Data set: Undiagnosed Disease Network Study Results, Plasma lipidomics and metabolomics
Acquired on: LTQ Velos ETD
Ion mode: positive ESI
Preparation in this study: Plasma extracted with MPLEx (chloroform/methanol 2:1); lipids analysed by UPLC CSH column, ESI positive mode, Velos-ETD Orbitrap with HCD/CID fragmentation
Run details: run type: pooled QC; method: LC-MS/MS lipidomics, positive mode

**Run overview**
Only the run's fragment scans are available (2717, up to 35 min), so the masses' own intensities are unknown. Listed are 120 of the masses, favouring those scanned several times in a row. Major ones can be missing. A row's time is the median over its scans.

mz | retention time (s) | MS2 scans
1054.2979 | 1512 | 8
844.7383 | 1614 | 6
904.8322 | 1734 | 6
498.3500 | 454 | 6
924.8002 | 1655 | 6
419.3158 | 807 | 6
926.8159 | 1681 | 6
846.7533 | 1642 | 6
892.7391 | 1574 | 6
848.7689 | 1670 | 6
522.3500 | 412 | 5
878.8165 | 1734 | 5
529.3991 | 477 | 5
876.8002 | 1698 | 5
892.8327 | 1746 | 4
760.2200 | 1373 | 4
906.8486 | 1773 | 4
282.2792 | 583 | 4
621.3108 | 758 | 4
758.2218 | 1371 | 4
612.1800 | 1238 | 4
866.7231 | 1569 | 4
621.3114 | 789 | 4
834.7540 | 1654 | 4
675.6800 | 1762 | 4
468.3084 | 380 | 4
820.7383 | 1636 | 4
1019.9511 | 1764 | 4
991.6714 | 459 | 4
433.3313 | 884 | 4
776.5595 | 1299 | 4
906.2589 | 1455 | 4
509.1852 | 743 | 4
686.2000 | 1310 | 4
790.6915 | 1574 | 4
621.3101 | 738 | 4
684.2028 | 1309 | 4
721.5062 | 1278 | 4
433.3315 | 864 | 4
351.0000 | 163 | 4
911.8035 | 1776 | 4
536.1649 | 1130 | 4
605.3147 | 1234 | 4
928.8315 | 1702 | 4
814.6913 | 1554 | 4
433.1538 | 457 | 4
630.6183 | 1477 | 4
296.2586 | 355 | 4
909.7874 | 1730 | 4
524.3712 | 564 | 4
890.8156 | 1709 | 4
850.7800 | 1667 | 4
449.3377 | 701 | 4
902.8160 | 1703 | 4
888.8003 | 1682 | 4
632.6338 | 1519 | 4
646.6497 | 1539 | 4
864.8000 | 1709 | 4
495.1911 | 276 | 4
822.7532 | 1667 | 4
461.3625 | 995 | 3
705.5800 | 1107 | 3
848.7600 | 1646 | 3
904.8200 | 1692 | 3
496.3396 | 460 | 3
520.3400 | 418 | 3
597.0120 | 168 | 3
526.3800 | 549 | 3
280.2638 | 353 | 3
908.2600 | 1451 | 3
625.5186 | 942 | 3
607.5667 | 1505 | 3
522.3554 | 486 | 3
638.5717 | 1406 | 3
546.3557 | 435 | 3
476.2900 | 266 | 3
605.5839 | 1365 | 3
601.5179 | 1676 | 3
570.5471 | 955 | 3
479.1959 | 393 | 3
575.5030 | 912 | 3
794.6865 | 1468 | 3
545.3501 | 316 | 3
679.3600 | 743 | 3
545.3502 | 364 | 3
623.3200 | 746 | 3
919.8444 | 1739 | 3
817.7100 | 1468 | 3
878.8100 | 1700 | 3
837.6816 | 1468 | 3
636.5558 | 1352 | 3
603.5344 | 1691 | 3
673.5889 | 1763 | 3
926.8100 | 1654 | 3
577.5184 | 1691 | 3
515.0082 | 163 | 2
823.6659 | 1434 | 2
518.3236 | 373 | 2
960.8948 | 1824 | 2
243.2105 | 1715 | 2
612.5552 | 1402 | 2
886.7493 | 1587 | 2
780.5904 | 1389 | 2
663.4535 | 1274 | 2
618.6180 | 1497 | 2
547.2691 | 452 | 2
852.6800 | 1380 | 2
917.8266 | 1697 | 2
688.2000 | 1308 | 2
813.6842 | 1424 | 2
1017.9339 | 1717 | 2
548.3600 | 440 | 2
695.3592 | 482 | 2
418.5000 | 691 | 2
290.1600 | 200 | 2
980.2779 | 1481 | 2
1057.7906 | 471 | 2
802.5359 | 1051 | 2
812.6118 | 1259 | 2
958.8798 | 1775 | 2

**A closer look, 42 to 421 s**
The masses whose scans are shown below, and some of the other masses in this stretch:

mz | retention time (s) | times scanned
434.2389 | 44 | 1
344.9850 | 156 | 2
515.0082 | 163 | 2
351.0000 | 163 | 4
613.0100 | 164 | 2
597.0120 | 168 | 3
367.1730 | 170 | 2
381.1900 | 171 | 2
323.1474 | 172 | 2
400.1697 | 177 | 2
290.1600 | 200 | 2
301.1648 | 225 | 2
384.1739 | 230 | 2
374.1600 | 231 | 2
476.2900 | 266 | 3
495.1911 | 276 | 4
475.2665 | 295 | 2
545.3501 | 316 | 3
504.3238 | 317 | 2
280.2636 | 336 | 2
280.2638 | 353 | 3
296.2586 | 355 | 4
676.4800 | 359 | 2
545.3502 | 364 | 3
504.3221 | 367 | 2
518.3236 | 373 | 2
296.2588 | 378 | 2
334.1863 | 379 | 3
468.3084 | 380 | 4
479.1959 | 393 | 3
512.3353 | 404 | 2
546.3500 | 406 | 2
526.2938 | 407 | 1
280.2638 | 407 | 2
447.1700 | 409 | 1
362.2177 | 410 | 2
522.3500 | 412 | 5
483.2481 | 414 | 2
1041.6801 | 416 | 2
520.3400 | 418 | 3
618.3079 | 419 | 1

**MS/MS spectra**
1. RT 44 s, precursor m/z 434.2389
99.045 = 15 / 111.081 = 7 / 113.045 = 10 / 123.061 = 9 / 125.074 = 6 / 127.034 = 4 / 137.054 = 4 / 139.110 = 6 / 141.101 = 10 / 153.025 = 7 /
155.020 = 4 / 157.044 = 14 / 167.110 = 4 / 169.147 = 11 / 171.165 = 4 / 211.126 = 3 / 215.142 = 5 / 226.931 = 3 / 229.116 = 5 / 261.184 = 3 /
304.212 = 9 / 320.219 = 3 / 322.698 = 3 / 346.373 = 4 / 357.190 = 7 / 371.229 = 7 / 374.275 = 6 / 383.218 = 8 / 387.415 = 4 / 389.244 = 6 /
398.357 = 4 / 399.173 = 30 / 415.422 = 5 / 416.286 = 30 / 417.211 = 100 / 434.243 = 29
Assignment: Ion formula probably C20H36NO9+. A better scan would help confirm this. Confidence 0.58.
Peak assignments:
99.045 C5H7O2+
111.081 C7H11O+
304.212 C15H30NO5+
357.190 C18H29O7+
417.211 C20H33O9+
434.243 C20H36NO9+ precursor

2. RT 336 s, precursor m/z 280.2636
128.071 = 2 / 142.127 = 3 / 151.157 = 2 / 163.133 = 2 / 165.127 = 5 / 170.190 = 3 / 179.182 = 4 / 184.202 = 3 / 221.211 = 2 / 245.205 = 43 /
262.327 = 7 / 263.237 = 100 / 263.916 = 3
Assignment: Composition C18H34NO+; not identified further. A better scan would help confirm this. Confidence 0.98.
Peak assignments:
165.127 C11H17O+
263.237 C18H31O+

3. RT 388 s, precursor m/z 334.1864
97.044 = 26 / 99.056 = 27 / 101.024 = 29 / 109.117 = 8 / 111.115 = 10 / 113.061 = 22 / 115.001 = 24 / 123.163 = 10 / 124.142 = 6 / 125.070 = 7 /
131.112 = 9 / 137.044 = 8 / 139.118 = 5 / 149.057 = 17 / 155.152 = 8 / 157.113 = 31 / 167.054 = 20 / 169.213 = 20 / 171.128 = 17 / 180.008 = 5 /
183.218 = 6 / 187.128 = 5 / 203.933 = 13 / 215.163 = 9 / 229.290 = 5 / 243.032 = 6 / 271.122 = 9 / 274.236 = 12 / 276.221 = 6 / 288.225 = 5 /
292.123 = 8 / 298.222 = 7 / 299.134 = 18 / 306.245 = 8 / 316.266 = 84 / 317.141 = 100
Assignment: Composition C15H28NO7+; not identified further. A better scan would help confirm this.

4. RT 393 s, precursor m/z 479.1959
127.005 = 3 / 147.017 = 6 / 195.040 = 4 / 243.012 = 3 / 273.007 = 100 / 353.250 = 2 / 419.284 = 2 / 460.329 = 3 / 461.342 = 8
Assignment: Ion formula probably C21H37O8P2+. A better scan would help confirm this. Some main peaks are unassigned, so the spectrum may be mixed.

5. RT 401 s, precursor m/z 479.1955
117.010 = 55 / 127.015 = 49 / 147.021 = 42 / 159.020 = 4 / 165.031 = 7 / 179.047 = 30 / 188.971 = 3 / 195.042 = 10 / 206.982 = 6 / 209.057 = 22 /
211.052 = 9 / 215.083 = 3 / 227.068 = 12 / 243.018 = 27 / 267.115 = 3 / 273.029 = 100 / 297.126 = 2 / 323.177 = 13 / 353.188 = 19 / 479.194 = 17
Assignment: Ion C21H37O8P2+, likely [M+H]+ of C21H36O8P2; structure open. Confidence 0.81.
Possible structures for C21H36O8P2 [M+H]+ (probability):
0.13 COP(=O)(OC)OCC1(CO)COP(Oc2ccc(C(C)(C)C)cc2C(C)(C)C)OC1 (in silico)
0.87 other
Peak assignments:
127.015 C2H8O4P+
147.021 C5H8O3P+
165.031 C5H10O4P+
179.047 C6H12O4P+
195.042 C6H12O5P+
206.982 C2H9O7P2+
209.057 C7H14O5P+
211.052 C10H12O3P+
243.018 C6H13O6P2+
273.029 C7H15O7P2+
323.177 C18H28O3P+
353.188 C19H30O4P+
479.194 C21H37O8P2+ precursor

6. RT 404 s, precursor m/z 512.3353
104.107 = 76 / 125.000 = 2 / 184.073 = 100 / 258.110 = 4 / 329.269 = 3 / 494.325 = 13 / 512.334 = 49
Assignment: A weak lead: LPC 16:0;O, C24H50NO8P, [M+H]+. Confidence 0.97.
Peak assignments:
104.107 C5H14NO+
184.073 C5H15NO4P+
258.110 C8H21NO6P+
494.325 C24H49NO7P+
512.334 C24H51NO8P+ precursor

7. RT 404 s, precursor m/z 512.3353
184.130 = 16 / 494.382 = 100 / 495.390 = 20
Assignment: Ion formula probably C24H51NO8P+. A better scan would help confirm this. Some main peaks are unassigned, so the spectrum may be mixed.

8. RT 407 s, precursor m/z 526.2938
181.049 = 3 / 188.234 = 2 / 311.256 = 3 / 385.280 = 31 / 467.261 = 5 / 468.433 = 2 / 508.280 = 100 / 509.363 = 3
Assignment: Ion formula probably C27H45NO7P+. A better scan would help confirm this.

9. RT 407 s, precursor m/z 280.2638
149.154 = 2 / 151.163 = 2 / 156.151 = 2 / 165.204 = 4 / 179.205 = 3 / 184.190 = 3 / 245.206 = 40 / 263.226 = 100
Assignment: Composition C18H34NO+; not identified further. A better scan would help confirm this.

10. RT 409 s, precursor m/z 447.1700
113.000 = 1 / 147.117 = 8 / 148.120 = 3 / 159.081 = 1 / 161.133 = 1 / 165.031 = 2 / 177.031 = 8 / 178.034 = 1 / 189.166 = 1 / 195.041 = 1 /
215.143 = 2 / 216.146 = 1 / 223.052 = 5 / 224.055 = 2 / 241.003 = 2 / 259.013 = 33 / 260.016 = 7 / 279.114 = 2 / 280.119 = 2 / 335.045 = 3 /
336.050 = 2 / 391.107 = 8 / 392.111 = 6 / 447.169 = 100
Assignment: Losses from the precursor: C4H8 to 391.107. Fragments with one fitting formula: 147.117 C11H15+.

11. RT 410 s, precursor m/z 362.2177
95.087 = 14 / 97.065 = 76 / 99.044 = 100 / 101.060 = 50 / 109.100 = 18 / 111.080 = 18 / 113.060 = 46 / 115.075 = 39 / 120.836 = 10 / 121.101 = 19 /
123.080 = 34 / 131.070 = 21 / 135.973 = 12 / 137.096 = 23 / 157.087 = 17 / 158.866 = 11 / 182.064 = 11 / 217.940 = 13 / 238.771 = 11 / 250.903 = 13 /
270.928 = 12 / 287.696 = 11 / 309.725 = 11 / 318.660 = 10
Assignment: Ion C17H32NO7+, likely [M+NH4]+ of C17H28O7; structure open. Confidence 0.78.
Peak assignments:
97.065 C6H9O+
99.044 C5H7O2+
101.060 C5H9O2+
109.100 C8H13+
111.080 C7H11O+
113.060 C6H9O2+
115.075 C6H11O2+
121.101 C9H13+
123.080 C8H11O+
131.070 C6H11O3+
137.096 C9H13O+

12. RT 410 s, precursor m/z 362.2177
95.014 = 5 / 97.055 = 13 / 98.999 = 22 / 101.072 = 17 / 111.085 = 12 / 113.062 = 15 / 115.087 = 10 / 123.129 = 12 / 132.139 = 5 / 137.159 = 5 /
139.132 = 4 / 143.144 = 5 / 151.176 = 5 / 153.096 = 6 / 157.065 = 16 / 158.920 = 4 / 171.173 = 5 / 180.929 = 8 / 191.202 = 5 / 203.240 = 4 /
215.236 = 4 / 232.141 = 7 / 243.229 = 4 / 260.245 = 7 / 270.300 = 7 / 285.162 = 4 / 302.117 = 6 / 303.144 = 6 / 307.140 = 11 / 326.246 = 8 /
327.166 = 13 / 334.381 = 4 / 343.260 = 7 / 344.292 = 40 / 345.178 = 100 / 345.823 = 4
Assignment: Composition C17H32NO7+; not identified further. A better scan would help confirm this.

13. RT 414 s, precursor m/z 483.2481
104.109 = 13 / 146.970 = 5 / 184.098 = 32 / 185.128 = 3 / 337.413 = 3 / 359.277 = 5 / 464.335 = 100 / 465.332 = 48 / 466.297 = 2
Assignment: Ion formula probably C23H41NaO7P+. This ion alone may not settle the call.

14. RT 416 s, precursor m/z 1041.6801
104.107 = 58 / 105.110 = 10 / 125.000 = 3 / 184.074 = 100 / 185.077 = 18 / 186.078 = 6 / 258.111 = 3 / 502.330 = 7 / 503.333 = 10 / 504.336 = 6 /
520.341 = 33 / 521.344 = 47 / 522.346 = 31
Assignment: Ion formula probably C52H101N2O14P2+. The selected precursor is its M+2 isotope peak. Confidence 0.77.

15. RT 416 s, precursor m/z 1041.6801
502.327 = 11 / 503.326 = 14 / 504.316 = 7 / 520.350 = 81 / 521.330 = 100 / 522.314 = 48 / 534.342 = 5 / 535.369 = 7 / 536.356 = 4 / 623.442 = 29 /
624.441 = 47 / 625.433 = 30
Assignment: Ion formula probably C52H101N2O14P2+. The selected precursor is its M+2 isotope peak.

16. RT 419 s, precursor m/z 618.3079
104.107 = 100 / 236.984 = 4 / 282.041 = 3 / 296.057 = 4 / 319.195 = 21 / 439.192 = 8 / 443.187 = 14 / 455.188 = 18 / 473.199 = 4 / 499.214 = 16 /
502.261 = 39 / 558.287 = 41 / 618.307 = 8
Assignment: Losses from the precursor: C2H4O2 to 558.287. Fragments with one fitting formula: 104.107 C5H14NO+. Often a marker: 104.107 (choline); isomers are possible.

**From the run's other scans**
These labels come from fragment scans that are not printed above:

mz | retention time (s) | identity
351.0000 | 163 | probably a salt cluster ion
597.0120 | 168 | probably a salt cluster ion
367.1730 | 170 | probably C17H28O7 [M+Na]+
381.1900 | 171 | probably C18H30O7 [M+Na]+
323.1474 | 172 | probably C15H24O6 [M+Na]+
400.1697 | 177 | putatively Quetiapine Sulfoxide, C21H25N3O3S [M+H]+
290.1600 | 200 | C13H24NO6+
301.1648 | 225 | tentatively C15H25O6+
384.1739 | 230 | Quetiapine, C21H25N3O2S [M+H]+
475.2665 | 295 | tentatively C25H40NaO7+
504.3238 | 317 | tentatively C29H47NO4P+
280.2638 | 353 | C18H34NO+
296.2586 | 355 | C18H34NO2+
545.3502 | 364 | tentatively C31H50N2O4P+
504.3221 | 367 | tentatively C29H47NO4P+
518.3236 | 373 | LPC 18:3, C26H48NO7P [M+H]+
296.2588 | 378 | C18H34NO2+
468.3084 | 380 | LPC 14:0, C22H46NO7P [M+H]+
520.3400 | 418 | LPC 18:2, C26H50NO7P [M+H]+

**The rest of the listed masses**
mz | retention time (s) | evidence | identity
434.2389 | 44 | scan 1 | tentatively C20H36NO9+
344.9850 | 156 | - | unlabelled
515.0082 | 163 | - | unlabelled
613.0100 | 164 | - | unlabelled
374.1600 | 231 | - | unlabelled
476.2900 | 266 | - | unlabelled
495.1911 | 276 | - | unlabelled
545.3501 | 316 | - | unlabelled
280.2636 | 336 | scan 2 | probably C18H34NO+
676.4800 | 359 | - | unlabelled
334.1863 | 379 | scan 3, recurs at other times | probably C15H28NO7+ (perhaps background, or a peak's tail)
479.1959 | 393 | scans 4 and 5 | probably C21H36O8P2 [M+H]+
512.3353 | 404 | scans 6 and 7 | tentatively LPC 16:0;O, C24H50NO8P [M+H]+
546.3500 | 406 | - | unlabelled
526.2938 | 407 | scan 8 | tentatively C27H45NO7P+
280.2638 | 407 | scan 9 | probably C18H34NO+
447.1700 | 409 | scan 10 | unlabelled
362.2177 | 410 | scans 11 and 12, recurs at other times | probably C17H28O7 [M+NH4]+ (perhaps background, or a peak's tail)
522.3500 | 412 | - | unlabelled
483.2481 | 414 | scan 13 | tentatively C23H41NaO7P+
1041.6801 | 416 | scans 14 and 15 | perhaps an isotope peak of C52H101N2O14P2+
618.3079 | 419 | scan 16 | unlabelled